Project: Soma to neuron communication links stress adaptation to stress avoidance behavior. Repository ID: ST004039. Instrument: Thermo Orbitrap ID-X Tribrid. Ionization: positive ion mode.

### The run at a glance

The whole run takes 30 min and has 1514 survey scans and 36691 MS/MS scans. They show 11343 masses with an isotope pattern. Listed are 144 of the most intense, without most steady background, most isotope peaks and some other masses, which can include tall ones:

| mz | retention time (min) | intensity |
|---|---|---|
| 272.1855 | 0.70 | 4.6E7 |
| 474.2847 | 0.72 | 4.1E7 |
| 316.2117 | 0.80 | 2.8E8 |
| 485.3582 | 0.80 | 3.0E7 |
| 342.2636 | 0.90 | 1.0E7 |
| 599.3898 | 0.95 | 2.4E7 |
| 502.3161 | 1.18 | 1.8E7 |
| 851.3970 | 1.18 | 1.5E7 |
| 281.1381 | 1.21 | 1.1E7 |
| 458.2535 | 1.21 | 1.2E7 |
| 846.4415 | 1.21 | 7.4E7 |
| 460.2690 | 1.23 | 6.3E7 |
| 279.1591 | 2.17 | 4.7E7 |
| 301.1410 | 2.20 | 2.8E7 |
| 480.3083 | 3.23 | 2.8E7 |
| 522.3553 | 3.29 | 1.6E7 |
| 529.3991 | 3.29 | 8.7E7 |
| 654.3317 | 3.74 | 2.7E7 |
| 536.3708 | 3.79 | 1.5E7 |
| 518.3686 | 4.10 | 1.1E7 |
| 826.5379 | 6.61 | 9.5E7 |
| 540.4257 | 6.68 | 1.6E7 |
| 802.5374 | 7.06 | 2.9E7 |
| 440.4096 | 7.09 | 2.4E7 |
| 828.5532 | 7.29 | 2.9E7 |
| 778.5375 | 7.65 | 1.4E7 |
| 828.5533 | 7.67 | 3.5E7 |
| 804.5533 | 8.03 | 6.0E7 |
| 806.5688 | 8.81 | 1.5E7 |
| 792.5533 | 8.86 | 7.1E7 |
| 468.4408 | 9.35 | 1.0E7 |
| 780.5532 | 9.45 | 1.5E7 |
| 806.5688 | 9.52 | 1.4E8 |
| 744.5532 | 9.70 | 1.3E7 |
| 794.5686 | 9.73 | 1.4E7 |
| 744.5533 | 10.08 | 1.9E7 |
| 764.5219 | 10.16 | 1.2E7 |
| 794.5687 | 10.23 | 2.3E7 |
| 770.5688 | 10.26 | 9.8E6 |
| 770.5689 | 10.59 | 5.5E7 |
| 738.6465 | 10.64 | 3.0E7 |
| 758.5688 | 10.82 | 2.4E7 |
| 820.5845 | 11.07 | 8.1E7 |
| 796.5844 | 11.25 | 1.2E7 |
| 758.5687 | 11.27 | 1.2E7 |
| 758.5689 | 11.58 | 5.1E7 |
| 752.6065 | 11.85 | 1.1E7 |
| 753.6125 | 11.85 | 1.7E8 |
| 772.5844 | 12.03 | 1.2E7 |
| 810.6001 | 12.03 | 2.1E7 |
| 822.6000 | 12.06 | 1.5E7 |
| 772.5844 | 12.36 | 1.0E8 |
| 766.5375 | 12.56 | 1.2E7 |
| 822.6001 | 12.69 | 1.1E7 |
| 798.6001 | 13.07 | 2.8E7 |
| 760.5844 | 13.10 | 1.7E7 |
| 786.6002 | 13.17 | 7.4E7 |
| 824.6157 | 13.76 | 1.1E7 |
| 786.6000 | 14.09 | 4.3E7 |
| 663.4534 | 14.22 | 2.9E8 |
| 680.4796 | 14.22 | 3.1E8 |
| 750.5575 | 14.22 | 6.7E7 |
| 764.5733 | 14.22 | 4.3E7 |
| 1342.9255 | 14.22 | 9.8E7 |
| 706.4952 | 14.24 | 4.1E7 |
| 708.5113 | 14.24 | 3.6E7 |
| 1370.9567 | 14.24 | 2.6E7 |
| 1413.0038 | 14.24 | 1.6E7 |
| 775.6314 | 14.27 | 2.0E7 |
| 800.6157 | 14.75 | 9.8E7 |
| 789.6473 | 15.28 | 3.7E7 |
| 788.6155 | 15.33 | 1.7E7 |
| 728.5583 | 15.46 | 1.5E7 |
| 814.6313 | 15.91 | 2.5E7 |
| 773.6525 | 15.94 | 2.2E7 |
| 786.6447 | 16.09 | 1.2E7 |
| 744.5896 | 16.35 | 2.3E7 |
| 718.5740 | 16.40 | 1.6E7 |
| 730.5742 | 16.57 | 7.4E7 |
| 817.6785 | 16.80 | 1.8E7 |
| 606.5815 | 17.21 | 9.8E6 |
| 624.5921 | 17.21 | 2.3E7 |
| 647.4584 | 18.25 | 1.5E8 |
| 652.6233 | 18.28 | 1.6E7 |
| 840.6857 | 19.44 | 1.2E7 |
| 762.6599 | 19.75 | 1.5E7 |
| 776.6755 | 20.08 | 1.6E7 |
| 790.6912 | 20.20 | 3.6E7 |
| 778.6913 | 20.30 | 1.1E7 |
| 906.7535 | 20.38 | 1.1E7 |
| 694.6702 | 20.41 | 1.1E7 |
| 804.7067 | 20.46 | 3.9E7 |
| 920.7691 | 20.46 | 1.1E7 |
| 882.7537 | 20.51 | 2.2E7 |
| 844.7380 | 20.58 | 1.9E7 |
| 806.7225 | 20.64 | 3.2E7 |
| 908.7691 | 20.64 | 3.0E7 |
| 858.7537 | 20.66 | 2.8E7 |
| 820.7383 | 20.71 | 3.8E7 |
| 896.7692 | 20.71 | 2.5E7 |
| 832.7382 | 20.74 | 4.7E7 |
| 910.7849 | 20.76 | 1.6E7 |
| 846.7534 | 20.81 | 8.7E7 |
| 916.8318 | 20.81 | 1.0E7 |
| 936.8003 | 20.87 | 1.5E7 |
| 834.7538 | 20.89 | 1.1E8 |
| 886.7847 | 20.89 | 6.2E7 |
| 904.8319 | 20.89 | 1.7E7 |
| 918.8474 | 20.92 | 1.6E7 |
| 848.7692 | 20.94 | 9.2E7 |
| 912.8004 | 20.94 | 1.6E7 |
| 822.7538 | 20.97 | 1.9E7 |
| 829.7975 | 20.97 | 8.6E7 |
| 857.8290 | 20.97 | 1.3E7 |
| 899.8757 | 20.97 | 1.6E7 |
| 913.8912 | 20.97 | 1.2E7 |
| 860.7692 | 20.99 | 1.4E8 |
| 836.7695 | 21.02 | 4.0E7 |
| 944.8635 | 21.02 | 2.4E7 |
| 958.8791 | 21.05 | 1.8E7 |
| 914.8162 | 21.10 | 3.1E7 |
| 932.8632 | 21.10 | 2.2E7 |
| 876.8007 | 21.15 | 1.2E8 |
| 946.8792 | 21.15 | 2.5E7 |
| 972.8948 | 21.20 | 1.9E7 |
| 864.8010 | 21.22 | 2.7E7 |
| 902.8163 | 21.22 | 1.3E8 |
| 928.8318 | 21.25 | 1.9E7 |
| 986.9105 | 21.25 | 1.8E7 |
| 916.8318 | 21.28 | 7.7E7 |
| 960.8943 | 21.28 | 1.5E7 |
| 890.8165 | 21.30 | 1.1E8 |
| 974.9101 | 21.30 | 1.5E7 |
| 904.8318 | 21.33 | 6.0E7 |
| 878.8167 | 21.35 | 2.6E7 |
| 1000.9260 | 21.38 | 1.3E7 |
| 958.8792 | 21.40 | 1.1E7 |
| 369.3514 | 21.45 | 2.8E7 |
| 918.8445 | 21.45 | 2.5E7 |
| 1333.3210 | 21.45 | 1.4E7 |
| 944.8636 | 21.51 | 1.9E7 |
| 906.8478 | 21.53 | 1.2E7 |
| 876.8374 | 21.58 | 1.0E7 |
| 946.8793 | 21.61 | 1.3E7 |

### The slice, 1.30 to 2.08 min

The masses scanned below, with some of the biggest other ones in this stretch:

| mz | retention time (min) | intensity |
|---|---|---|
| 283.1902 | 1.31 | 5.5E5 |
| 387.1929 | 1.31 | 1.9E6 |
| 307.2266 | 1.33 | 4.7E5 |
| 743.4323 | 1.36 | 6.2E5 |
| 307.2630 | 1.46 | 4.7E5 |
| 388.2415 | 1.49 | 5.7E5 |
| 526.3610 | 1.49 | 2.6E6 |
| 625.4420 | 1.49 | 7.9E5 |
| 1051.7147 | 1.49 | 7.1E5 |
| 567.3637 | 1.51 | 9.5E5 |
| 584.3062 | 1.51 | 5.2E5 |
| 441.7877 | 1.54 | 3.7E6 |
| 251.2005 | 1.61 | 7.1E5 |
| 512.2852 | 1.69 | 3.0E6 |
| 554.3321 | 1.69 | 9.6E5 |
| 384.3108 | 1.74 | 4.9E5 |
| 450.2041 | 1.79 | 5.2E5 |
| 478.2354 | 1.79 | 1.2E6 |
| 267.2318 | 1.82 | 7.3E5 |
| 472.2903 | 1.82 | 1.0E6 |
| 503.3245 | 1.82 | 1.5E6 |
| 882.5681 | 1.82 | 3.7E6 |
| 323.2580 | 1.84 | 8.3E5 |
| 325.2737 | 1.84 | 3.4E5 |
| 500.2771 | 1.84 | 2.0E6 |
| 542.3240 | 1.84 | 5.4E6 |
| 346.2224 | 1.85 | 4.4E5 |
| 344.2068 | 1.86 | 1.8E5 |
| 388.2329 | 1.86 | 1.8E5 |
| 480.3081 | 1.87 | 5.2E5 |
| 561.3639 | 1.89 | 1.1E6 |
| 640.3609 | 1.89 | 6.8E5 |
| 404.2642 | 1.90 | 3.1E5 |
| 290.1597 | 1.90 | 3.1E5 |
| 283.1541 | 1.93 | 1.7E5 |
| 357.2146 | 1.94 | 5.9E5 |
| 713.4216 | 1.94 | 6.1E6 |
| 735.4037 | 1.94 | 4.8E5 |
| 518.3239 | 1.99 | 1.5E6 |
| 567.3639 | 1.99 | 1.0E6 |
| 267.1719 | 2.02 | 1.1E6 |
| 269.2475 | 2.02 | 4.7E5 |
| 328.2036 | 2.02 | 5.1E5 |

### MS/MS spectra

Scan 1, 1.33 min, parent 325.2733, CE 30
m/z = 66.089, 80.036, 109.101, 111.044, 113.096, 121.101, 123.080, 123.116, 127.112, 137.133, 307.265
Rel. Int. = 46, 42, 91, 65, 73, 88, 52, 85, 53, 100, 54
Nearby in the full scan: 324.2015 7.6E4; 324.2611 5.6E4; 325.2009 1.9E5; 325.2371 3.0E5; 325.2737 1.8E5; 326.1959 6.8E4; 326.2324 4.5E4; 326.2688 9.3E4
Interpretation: Best ion formula, uncertain: C20H37O3+. (p = 0.76) The spectrum may be mixed.
Chance of each structure for C20H36O3 [M+H]+: CC1(C(O)CO)CCC2(C)C(CCC3(O)C2CCCC3(C)C)C1 0.16; something else 0.84
Peak assignments: 109.101 C8H13+; 111.044 C6H7O2+; 113.096 C7H13O+; 121.101 C9H13+; 123.080 C8H11O+; 123.116 C9H15+; 127.112 C8H15O+ (loss of C12H22O2); 137.133 C10H17+ (loss of C10H20O3)

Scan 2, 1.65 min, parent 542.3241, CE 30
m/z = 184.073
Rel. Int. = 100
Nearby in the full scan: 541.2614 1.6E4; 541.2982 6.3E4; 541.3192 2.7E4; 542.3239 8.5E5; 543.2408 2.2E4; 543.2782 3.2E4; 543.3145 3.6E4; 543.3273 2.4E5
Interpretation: Ion formula C28H49NO7P+; adduct and structure open. (p = 1.00). Likely class: Glycerophospholipids.
Peak assignments: 184.073 C5H15NO4P+

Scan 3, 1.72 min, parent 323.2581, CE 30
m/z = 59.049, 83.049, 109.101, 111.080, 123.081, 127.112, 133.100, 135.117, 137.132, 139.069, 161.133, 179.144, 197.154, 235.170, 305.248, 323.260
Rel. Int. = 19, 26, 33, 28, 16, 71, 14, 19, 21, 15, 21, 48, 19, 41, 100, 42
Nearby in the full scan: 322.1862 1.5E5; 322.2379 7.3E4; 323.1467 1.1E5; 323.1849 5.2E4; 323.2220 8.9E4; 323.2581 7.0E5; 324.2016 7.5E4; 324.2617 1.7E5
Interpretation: Ion formula C20H35O3+; adduct and structure open. (p = 1.00).
Peak assignments: 59.049 C3H7O+; 83.049 C5H7O+; 109.101 C8H13+; 111.080 C7H11O+; 123.081 C8H11O+; 127.112 C8H15O+ (loss of C12H20O2); 133.100 C10H13+ (loss of C10H22O3); 135.117 C10H15+ (loss of C10H20O3); 137.132 C10H17+ (loss of C10H18O3); 197.154 C12H21O2+ (loss of C8H14O); 235.170 C15H23O2+ (loss of C5H12O); 305.248 C20H33O2+ (loss of H2O); 323.260 C20H35O3+ (precursor)

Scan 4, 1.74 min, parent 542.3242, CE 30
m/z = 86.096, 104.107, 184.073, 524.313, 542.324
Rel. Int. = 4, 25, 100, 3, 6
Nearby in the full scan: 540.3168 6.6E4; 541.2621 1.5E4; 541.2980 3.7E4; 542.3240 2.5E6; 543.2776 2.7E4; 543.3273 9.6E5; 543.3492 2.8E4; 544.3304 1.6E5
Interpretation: LPC 20:5, C28H48NO7P, [M+H]+; lysophosphatidylcholine by its class-specific fragments. The chain is known only by its carbons and double bonds.
Peak assignments: 86.096 C5H12N+; 104.107 C5H14NO+; 184.073 C5H15NO4P+; 542.324 C28H49NO7P+ (precursor)

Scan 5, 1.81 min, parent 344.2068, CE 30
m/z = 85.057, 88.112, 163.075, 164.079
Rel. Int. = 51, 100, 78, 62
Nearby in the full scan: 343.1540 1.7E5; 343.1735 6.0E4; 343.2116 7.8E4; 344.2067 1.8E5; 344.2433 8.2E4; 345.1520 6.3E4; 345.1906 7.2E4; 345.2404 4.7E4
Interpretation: Ion formula C17H30NO6+; adduct and structure open. Another ion of the same compound would help confirm this. (p = 0.91).
Peak assignments: 88.112 C5H14N+; 163.075 C10H11O2+

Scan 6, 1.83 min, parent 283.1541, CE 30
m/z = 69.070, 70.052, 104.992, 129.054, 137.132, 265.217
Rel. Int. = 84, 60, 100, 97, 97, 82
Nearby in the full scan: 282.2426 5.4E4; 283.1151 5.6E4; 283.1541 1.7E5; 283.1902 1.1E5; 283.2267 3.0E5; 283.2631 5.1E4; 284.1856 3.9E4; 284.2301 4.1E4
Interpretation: Best ion formula, uncertain: C15H23O5+. This scan alone may not settle the call. (p = 0.89) The spectrum may be mixed.
Peak assignments: 69.070 C5H9+; 129.054 C6H9O3+ (loss of C9H14O2); 137.132 C10H17+ (loss of C5H6O5)

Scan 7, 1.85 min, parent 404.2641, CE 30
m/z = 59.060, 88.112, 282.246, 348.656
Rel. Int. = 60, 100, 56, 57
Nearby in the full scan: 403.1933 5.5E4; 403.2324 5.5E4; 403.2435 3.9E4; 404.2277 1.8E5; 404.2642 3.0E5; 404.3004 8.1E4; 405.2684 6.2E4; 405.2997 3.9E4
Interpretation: Best ion formula, uncertain: C20H38NO7+. This scan alone may not settle the call.

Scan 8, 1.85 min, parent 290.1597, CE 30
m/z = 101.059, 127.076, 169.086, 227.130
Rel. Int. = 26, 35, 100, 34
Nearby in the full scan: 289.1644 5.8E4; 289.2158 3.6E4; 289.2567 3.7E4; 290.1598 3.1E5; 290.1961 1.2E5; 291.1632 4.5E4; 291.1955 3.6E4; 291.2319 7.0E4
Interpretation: Ion formula C13H24NO6+; adduct and structure open. (p = 0.95).
Peak assignments: 101.059 C5H9O2+ (loss of C8H15NO4); 127.076 C7H11O2+ (loss of C6H13NO4); 169.086 C9H13O3+ (loss of C4H11NO3)

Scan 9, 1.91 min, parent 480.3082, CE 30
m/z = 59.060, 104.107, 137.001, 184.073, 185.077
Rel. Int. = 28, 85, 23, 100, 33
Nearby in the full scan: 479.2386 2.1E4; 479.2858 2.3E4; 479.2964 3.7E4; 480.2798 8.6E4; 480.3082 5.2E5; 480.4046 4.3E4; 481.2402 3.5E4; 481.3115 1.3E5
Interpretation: LPC 15:1, C23H46NO7P, [M+H]+; lysophosphatidylcholine by its class-specific fragments.
Peak assignments: 104.107 C5H14NO+; 184.073 C5H15NO4P+

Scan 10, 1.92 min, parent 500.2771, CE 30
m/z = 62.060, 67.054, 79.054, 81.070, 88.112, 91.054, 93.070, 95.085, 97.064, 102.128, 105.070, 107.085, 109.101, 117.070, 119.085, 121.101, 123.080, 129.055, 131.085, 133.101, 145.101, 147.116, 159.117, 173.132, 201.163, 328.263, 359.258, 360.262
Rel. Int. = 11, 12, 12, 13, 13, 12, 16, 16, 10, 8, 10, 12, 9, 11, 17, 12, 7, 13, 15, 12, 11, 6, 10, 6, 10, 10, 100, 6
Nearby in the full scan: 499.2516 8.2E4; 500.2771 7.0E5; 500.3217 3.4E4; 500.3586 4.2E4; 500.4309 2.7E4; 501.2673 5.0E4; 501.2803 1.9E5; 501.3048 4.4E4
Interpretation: Level 3: LPE 20:5 | C25H42NO7P | [M+H]+.
Peak assignments: 62.060 C2H8NO+; 67.054 C5H7+; 79.054 C6H7+; 81.070 C6H9+; 88.112 C5H14N+; 91.054 C7H7+; 93.070 C7H9+; 95.085 C7H11+; 97.064 C6H9O+; 102.128 C6H16N+; 105.070 C8H9+; 107.085 C8H11+; 109.101 C8H13+; 117.070 C9H9+; 119.085 C9H11+; 121.101 C9H13+; 123.080 C8H11O+; 129.055 C6H9O3+; 131.085 C10H11+; 133.101 C10H13+; 145.101 C11H13+; 147.116 C11H15+; 159.117 C12H15+; 173.132 C13H17+; 201.163 C15H21+; 328.263 C22H34NO+ (loss of C3H9O6P); 359.258 C23H35O3+ (loss of C2H8NO4P)

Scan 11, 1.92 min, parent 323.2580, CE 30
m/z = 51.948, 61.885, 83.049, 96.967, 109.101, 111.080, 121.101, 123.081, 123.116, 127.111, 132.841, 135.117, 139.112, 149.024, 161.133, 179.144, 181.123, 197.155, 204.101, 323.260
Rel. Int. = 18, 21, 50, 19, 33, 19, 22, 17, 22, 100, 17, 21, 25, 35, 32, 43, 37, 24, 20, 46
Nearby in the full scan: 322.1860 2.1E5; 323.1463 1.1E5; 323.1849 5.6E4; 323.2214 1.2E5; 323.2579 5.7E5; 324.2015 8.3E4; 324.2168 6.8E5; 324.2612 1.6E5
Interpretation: Ion formula C20H35O3+; adduct and structure open. (p = 1.00).
Peak assignments: 83.049 C5H7O+; 109.101 C8H13+; 111.080 C7H11O+; 121.101 C9H13+; 123.116 C9H15+; 127.111 C8H15O+ (loss of C12H20O2); 135.117 C10H15+ (loss of C10H20O3); 139.112 C9H15O+ (loss of C11H20O2); 161.133 C12H17+ (loss of C8H18O3); 179.144 C12H19O+ (loss of C8H16O2); 181.123 C11H17O2+ (loss of C9H18O); 323.260 C20H35O3+ (precursor)

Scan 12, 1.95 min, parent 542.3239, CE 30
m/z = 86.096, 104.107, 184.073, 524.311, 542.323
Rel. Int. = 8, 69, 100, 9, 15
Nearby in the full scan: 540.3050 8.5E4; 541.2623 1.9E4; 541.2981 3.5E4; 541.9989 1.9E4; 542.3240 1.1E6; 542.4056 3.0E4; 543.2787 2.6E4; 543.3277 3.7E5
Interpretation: [M+H]+ of LPC 20:5, C28H48NO7P (rule-based lipid annotation). Double-bond position and branching are not determined.
Peak assignments: 86.096 C5H12N+; 104.107 C5H14NO+; 184.073 C5H15NO4P+; 542.323 C28H49NO7P+ (precursor)

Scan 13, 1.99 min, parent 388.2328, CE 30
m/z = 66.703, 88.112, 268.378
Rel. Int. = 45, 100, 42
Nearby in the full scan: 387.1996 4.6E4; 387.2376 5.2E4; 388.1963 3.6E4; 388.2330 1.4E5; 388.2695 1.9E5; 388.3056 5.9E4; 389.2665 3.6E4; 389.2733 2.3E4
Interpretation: Best ion formula, uncertain: C19H34NO7+. Another ion of the same compound would help confirm this. (p = 0.86) The spectrum may be mixed.
Peak assignments: 88.112 C5H14N+

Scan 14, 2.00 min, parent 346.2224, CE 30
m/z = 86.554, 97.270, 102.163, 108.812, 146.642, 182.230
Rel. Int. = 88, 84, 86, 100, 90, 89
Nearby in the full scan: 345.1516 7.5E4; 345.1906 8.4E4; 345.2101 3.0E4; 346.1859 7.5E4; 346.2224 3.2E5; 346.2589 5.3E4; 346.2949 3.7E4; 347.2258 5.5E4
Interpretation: Best ion formula, uncertain: C17H32NO6+. This scan alone may not settle the call. Some main peaks are unassigned, so the spectrum may be mixed.

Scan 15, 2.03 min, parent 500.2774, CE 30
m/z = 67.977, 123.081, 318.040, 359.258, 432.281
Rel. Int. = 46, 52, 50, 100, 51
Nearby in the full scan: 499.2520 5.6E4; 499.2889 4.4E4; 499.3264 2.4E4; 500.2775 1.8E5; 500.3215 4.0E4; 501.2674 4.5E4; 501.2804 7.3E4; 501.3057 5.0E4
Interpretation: LPE 20:5, C25H42NO7P, [M+H]+; lysophosphatidylethanolamine by its class-specific fragments. Double-bond position and branching are not determined.
Peak assignments: 123.081 C8H11O+; 359.258 C23H35O3+ (loss of C2H8NO4P)

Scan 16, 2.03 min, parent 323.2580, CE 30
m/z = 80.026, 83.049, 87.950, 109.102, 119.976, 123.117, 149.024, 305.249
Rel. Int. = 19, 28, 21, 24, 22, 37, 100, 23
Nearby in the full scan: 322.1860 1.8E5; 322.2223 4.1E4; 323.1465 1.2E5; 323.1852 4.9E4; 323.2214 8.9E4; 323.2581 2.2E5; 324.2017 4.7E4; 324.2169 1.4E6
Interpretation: Ion formula C20H35O3+; adduct and structure open. The spectrum may be mixed.

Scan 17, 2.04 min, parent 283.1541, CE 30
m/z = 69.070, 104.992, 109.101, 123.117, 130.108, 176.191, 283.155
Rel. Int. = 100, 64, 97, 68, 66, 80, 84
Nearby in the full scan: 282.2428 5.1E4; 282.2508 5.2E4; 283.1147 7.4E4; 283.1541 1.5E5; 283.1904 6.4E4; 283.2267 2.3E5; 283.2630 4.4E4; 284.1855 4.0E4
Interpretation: Ion formula C15H23O5+; adduct and structure open. This scan alone may not settle the call. (p = 0.93) The spectrum may be mixed.
Peak assignments: 69.070 C5H9+; 109.101 C8H13+ (loss of C7H10O5); 123.117 C9H15+ (loss of C6H8O5); 283.155 C15H23O5+ (precursor)

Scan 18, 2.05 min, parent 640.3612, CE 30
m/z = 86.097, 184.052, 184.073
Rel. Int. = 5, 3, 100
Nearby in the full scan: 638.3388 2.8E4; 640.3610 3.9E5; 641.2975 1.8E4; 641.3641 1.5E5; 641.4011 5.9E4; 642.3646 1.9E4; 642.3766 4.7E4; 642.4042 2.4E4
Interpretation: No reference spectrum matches. Formula candidates: C33H55NO9P+ 0.53. If C33H55NO9P+: fragments: 184.073 C5H15NO4P+, 86.097 C5H12N+.

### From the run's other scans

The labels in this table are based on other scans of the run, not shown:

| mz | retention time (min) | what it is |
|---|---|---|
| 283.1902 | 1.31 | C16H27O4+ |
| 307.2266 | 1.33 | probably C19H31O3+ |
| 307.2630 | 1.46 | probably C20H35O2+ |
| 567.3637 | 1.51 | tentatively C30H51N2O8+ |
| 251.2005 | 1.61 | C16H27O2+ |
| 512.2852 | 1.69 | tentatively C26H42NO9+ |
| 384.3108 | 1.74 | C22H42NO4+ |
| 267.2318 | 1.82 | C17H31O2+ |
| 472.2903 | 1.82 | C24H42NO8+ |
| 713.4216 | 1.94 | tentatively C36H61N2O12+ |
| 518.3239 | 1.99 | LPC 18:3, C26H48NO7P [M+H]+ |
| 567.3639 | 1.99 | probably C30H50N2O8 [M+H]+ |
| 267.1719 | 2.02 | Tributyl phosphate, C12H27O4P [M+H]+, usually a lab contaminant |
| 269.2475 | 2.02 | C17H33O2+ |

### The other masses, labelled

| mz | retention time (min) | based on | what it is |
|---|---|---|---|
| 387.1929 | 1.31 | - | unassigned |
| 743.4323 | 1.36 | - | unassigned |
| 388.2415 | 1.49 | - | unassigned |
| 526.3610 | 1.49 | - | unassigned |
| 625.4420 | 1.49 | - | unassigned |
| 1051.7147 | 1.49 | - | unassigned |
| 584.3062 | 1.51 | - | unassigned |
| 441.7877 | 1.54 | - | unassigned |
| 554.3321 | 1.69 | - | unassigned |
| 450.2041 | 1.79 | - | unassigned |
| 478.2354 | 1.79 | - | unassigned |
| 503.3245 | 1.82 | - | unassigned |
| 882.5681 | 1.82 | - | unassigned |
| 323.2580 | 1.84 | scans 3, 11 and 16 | C20H35O3+ |
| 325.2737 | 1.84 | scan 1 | tentatively C20H37O3+ (the spectrum may be mixed) |
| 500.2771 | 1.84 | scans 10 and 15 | LPE 20:5, C25H42NO7P [M+H]+ |
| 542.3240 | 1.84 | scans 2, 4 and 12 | LPC 20:5, C28H48NO7P [M+H]+ |
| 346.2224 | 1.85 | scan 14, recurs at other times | tentatively C17H32NO6+ (the spectrum may be mixed) (perhaps background, or a peak's tail) |
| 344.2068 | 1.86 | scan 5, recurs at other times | probably C17H30NO6+ (perhaps background, or a peak's tail) |
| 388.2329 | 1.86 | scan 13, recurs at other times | tentatively C19H34NO7+ (the spectrum may be mixed) (perhaps background, or a peak's tail) |
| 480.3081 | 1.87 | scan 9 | LPC 15:1, C23H46NO7P [M+H]+ |
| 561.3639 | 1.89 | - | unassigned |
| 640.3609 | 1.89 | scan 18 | unassigned |
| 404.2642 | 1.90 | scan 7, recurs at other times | tentatively C20H38NO7+ (perhaps background, or a peak's tail) |
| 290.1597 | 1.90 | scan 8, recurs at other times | C13H24NO6+ (perhaps background, or a peak's tail) |
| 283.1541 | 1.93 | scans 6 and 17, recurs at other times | tentatively C15H23O5+ (the spectrum may be mixed) (perhaps background, or a peak's tail) |
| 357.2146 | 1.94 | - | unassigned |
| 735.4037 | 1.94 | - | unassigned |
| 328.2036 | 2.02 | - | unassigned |